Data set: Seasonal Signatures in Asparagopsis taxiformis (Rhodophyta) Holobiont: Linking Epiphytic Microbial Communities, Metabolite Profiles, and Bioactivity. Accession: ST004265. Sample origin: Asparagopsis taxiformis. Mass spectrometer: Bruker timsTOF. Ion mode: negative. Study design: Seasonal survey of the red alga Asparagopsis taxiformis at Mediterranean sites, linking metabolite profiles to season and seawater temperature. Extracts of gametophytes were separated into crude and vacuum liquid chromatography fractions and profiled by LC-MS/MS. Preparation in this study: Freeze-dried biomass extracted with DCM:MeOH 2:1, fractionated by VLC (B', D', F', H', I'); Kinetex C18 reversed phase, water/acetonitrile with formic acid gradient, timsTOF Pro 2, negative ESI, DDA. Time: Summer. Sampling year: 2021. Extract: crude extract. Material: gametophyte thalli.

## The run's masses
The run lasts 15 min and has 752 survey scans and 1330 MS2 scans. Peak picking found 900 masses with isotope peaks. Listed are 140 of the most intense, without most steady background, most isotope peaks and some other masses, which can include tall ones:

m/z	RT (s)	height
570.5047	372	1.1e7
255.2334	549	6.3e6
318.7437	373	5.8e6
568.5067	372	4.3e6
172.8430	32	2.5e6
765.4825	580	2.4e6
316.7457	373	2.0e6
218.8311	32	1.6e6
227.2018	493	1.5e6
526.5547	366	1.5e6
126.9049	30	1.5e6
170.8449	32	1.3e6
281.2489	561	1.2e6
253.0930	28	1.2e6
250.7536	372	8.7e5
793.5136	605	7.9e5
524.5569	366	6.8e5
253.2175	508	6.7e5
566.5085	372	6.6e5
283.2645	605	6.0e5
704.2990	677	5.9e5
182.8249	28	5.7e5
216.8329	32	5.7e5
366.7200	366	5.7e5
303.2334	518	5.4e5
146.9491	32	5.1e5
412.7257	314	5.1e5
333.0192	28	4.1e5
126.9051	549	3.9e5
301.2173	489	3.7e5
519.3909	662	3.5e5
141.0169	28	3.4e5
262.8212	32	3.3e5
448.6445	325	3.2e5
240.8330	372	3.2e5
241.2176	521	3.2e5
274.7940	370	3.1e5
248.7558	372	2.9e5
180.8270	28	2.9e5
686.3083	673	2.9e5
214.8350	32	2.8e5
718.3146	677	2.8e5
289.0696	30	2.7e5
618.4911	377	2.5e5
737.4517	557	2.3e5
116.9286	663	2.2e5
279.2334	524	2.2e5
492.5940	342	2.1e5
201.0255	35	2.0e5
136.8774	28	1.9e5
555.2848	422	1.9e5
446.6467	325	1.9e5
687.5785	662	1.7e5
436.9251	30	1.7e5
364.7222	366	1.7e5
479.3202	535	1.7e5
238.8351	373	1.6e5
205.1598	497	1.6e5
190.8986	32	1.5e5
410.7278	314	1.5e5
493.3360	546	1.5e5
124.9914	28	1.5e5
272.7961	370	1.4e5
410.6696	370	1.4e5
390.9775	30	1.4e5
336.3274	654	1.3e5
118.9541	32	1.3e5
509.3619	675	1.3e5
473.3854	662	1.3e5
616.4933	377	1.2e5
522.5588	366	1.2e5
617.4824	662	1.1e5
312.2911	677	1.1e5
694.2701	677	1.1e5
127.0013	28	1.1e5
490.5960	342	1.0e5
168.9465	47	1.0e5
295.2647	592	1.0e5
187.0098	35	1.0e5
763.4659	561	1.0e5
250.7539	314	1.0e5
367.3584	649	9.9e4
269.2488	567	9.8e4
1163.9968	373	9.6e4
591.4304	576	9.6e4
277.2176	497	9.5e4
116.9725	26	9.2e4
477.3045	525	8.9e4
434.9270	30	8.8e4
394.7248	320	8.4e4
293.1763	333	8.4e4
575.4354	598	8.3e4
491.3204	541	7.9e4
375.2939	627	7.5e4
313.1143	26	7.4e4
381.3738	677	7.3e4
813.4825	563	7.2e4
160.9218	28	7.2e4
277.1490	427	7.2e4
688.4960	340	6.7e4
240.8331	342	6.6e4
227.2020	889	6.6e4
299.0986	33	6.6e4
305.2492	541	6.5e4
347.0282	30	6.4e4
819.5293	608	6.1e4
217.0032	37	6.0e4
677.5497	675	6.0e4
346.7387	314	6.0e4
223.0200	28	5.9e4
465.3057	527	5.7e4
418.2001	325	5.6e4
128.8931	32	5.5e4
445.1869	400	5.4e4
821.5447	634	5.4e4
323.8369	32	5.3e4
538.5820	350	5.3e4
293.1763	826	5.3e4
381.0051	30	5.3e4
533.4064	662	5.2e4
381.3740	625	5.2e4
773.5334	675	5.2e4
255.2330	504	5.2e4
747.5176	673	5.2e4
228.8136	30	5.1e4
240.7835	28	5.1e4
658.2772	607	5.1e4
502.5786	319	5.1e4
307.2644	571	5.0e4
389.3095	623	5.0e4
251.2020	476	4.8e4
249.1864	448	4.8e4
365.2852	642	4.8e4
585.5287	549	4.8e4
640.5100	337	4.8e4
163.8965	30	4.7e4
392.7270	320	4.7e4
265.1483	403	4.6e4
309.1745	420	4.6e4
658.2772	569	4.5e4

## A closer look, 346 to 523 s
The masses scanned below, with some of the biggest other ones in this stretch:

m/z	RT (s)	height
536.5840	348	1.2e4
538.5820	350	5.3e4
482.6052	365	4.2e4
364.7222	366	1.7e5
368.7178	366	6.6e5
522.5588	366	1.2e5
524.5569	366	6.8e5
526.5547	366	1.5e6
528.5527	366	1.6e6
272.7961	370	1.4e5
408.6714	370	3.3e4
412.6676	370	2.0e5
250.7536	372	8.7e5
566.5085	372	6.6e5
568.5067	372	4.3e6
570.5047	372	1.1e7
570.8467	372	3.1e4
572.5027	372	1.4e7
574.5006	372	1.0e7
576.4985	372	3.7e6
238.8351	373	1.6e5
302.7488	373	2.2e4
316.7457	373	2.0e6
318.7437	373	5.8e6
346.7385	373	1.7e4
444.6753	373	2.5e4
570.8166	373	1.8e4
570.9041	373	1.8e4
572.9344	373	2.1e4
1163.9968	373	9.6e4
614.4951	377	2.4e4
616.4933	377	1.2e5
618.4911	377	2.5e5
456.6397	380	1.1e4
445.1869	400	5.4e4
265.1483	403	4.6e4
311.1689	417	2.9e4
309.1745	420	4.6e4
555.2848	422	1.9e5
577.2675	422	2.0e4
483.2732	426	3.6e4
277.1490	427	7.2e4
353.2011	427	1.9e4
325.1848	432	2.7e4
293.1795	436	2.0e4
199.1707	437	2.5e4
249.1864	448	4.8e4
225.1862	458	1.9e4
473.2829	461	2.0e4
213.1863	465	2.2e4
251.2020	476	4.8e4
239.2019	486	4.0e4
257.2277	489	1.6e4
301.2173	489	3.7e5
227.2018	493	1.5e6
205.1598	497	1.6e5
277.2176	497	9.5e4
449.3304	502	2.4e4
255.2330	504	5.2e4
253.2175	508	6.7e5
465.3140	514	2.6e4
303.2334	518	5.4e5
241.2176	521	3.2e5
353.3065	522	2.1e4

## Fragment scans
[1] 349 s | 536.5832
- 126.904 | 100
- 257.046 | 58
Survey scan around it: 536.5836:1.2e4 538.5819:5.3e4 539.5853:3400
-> Likely inorganic or metal-containing ion. A better scan would help confirm this.

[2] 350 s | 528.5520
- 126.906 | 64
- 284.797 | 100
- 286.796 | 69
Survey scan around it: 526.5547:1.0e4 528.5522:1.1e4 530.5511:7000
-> Likely inorganic or metal-containing ion. A better scan would help confirm this.

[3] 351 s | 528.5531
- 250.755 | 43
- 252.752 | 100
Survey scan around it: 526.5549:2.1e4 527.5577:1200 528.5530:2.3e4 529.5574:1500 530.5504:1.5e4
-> Likely inorganic or metal-containing ion. A better scan would help confirm this.

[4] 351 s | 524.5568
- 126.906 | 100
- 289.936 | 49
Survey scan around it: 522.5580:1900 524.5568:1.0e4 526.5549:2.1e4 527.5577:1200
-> Likely inorganic or metal-containing ion. A better scan would help confirm this.

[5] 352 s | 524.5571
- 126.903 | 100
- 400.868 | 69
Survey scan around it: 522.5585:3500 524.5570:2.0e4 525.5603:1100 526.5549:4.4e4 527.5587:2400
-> Likely inorganic or metal-containing ion. A better scan would help confirm this.

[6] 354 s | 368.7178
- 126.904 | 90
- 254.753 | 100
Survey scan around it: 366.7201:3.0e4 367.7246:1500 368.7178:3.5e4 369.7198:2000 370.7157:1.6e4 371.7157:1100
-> Likely inorganic or metal-containing ion.

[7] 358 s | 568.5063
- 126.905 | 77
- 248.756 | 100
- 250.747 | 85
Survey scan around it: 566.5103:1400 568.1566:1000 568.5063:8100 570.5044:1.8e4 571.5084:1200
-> Likely inorganic or metal-containing ion. A better scan would help confirm this.

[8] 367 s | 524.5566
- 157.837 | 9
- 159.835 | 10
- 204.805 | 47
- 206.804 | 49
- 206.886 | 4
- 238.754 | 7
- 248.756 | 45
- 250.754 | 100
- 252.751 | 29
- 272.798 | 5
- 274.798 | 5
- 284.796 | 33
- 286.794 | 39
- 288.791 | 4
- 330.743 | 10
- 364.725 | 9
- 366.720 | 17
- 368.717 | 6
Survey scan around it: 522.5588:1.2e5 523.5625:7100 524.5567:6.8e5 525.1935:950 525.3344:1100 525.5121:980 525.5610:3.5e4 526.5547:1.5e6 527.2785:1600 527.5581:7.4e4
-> Likely inorganic or metal-containing ion.

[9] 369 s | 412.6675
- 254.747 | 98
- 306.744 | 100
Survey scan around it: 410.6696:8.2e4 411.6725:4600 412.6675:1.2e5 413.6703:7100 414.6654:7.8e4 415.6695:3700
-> Likely inorganic or metal-containing ion.

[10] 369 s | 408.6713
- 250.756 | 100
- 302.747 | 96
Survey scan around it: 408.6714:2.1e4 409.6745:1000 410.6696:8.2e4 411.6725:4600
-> Likely inorganic or metal-containing ion. A better scan would help confirm this.

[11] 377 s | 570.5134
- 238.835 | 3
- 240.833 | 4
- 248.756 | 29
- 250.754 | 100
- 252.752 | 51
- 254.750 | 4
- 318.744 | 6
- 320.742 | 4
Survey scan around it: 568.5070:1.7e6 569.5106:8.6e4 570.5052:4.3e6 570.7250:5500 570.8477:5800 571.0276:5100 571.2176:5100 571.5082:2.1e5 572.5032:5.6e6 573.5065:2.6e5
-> Likely inorganic or metal-containing ion.

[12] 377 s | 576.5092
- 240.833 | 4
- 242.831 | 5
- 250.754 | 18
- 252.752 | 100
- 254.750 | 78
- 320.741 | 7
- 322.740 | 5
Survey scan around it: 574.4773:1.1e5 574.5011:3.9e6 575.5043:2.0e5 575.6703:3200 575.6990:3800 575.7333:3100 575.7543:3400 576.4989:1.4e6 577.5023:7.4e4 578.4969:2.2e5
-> Likely inorganic or metal-containing ion.

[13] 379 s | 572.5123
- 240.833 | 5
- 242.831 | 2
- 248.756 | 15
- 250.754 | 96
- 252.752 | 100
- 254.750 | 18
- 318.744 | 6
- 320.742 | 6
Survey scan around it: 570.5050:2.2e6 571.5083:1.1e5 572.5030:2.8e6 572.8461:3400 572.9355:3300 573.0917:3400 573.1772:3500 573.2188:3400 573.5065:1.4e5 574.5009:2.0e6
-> Likely inorganic or metal-containing ion.

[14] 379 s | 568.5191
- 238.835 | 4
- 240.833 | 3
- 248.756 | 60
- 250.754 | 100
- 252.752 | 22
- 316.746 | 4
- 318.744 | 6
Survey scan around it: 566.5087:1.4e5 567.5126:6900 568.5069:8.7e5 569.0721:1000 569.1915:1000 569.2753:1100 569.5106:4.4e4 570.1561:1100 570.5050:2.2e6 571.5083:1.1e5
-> Likely inorganic or metal-containing ion.

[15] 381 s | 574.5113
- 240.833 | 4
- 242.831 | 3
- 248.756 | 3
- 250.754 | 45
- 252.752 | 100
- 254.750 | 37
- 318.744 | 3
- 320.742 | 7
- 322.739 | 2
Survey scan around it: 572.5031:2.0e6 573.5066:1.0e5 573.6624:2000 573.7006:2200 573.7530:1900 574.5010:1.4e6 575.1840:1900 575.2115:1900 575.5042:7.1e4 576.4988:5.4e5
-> Likely inorganic or metal-containing ion.

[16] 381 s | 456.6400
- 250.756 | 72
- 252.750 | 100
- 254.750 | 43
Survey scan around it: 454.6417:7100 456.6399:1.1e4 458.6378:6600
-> Likely inorganic or metal-containing ion. A better scan would help confirm this.

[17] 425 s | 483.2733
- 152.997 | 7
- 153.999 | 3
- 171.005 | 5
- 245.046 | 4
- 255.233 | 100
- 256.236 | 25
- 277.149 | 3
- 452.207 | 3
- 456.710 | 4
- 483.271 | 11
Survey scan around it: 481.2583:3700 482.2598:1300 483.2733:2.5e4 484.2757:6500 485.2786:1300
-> C22H45O9P, seen as [M-H]-: LPG 16:0. The spectrum gives chain length, not branching or attachment site. Compound class: lysophosphatidylglycerol.
Peak formulas, by exact mass:
- 483.271 = C22H44O9P- (precursor)
- 255.233 = C16H31O2-
- 152.997 = C3H6O5P-

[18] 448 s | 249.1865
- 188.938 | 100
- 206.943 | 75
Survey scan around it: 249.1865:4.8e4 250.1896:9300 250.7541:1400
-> Composition C16H25O2-; not identified further. Possibly formed in the source. Much of the strong signal is not assigned to this ion.

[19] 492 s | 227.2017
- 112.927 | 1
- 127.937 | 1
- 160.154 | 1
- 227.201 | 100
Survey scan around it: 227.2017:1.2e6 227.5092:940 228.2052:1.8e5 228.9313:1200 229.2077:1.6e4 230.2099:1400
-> Ion formula probably C14H27O2-.

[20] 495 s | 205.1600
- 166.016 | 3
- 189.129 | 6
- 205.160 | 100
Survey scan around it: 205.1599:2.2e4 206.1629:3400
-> C14H21O-; most likely C14H22O as [M-H]-. No structure assigned. A better scan would help confirm this.
Peak formulas, by exact mass:
- 205.160 = C14H21O- (precursor)
- 189.129 = C13H17O- (CH4 lost)
Candidates for C14H22O [M-H]-, with the chance of each:
- 2,4-di-tert-Butylphenol, CC(C)(C)c1ccc(O)c(C(C)(C)C)c1 0.39
- 2,6-Di-tert-butylphenol, CC(C)(C)c1cccc(C(C)(C)C)c1O 0.22
- 2,5-Di-tert-butylphenol, CC(C)(C)c1ccc(C(C)(C)C)c(O)c1 0.13
- none of these 0.26

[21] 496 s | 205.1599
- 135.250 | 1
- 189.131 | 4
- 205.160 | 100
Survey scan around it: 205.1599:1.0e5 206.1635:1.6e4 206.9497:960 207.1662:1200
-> Composition C14H21O-; not identified further. A better scan would help confirm this.

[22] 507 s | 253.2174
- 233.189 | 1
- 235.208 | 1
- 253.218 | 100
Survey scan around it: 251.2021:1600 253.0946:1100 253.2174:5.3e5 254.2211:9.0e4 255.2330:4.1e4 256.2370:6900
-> C16H29O2-; most likely C16H30O2 as [M-H]-. No structure assigned.
Peak formulas, by exact mass:
- 253.218 = C16H29O2- (precursor)
- 235.208 = C16H27O- (H2O lost)

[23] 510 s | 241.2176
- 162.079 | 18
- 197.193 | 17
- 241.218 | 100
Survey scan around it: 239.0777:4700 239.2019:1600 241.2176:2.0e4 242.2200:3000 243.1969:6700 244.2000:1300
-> Ion formula probably C15H29O2-. A better scan would help confirm this.

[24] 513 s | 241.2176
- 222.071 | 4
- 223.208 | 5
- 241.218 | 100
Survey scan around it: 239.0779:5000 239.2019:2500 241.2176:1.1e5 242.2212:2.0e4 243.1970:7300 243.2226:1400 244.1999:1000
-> Ion formula probably C15H29O2-. A better scan would help confirm this.

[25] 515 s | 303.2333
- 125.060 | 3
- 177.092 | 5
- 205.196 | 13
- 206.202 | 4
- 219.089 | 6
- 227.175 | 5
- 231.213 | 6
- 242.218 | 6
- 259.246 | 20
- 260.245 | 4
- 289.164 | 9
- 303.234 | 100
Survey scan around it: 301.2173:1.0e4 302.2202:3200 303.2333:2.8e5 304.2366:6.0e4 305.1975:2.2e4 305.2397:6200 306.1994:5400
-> Composition C20H31O2-; not identified further.

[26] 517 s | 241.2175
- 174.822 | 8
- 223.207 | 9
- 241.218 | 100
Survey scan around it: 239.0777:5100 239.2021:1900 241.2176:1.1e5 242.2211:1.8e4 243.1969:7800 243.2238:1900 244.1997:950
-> Composition C15H29O2-; not identified further. A better scan would help confirm this.
Peak formulas, by exact mass:
- 241.218 = C15H29O2- (precursor)
- 223.207 = C15H27O- (H2O lost)

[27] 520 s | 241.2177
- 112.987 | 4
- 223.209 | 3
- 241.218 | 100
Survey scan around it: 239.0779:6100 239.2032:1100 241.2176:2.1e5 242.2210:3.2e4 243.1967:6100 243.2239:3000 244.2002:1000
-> Composition C15H29O2-; not identified further. A better scan would help confirm this.

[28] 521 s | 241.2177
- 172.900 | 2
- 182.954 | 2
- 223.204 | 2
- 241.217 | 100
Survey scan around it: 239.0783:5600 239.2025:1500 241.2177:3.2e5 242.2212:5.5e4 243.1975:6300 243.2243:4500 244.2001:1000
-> C15H29O2-; most likely C15H30O2 as [M-H]-. No structure assigned.

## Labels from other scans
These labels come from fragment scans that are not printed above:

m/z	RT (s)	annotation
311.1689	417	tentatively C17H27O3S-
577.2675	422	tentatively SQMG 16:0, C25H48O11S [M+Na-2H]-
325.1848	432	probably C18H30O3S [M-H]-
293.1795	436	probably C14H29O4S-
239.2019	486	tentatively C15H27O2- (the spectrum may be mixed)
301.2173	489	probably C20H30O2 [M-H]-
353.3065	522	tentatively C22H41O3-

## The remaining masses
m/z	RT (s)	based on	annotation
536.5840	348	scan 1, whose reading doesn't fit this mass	unlabelled
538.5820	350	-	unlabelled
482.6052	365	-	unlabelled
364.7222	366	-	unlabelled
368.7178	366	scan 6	probably an inorganic or metal-containing ion
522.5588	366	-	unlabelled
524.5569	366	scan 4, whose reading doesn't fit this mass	unlabelled
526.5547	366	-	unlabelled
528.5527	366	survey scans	probably an isotope peak of 526.5547
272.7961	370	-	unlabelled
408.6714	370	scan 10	probably an inorganic or metal-containing ion
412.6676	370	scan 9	probably an inorganic or metal-containing ion
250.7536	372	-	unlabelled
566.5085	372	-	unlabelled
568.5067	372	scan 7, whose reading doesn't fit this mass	unlabelled
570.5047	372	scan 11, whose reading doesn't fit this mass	unlabelled
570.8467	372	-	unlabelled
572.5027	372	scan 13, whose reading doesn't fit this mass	unlabelled
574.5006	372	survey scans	probably an isotope peak of 572.5027
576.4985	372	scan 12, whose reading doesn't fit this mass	unlabelled
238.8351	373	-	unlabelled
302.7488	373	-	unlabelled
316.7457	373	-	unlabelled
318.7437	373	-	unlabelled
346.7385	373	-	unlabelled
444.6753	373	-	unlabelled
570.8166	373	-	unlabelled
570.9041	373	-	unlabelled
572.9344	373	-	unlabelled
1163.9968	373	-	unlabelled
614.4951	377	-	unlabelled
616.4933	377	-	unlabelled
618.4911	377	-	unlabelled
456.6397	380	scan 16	probably an inorganic or metal-containing ion
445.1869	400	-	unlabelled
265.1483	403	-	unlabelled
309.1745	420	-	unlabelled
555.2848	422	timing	probably [M-H]- of the molecule that gives 577.2675 (tentatively SQMG 16:0)
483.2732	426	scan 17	putatively LPG 16:0, C22H45O9P [M-H]-
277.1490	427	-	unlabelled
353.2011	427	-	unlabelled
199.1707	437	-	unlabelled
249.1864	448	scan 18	probably C16H25O2- (the spectrum may be mixed)
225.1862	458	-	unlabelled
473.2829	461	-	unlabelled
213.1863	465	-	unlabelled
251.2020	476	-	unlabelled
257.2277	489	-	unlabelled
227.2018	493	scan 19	tentatively C14H27O2-
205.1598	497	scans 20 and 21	probably C14H22O [M-H]-
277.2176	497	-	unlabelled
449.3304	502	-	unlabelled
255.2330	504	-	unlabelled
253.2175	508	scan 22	probably C16H30O2 [M-H]-
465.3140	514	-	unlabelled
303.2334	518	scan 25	probably C20H31O2-
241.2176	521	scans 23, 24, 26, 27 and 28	probably C15H30O2 [M-H]-

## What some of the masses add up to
- At 422 s, 2 masses probably come from one molecule, tentatively SQMG 16:0 (C25H48O11S): 577.2675 [M+Na-2H]- and 555.2848 [M-H]-.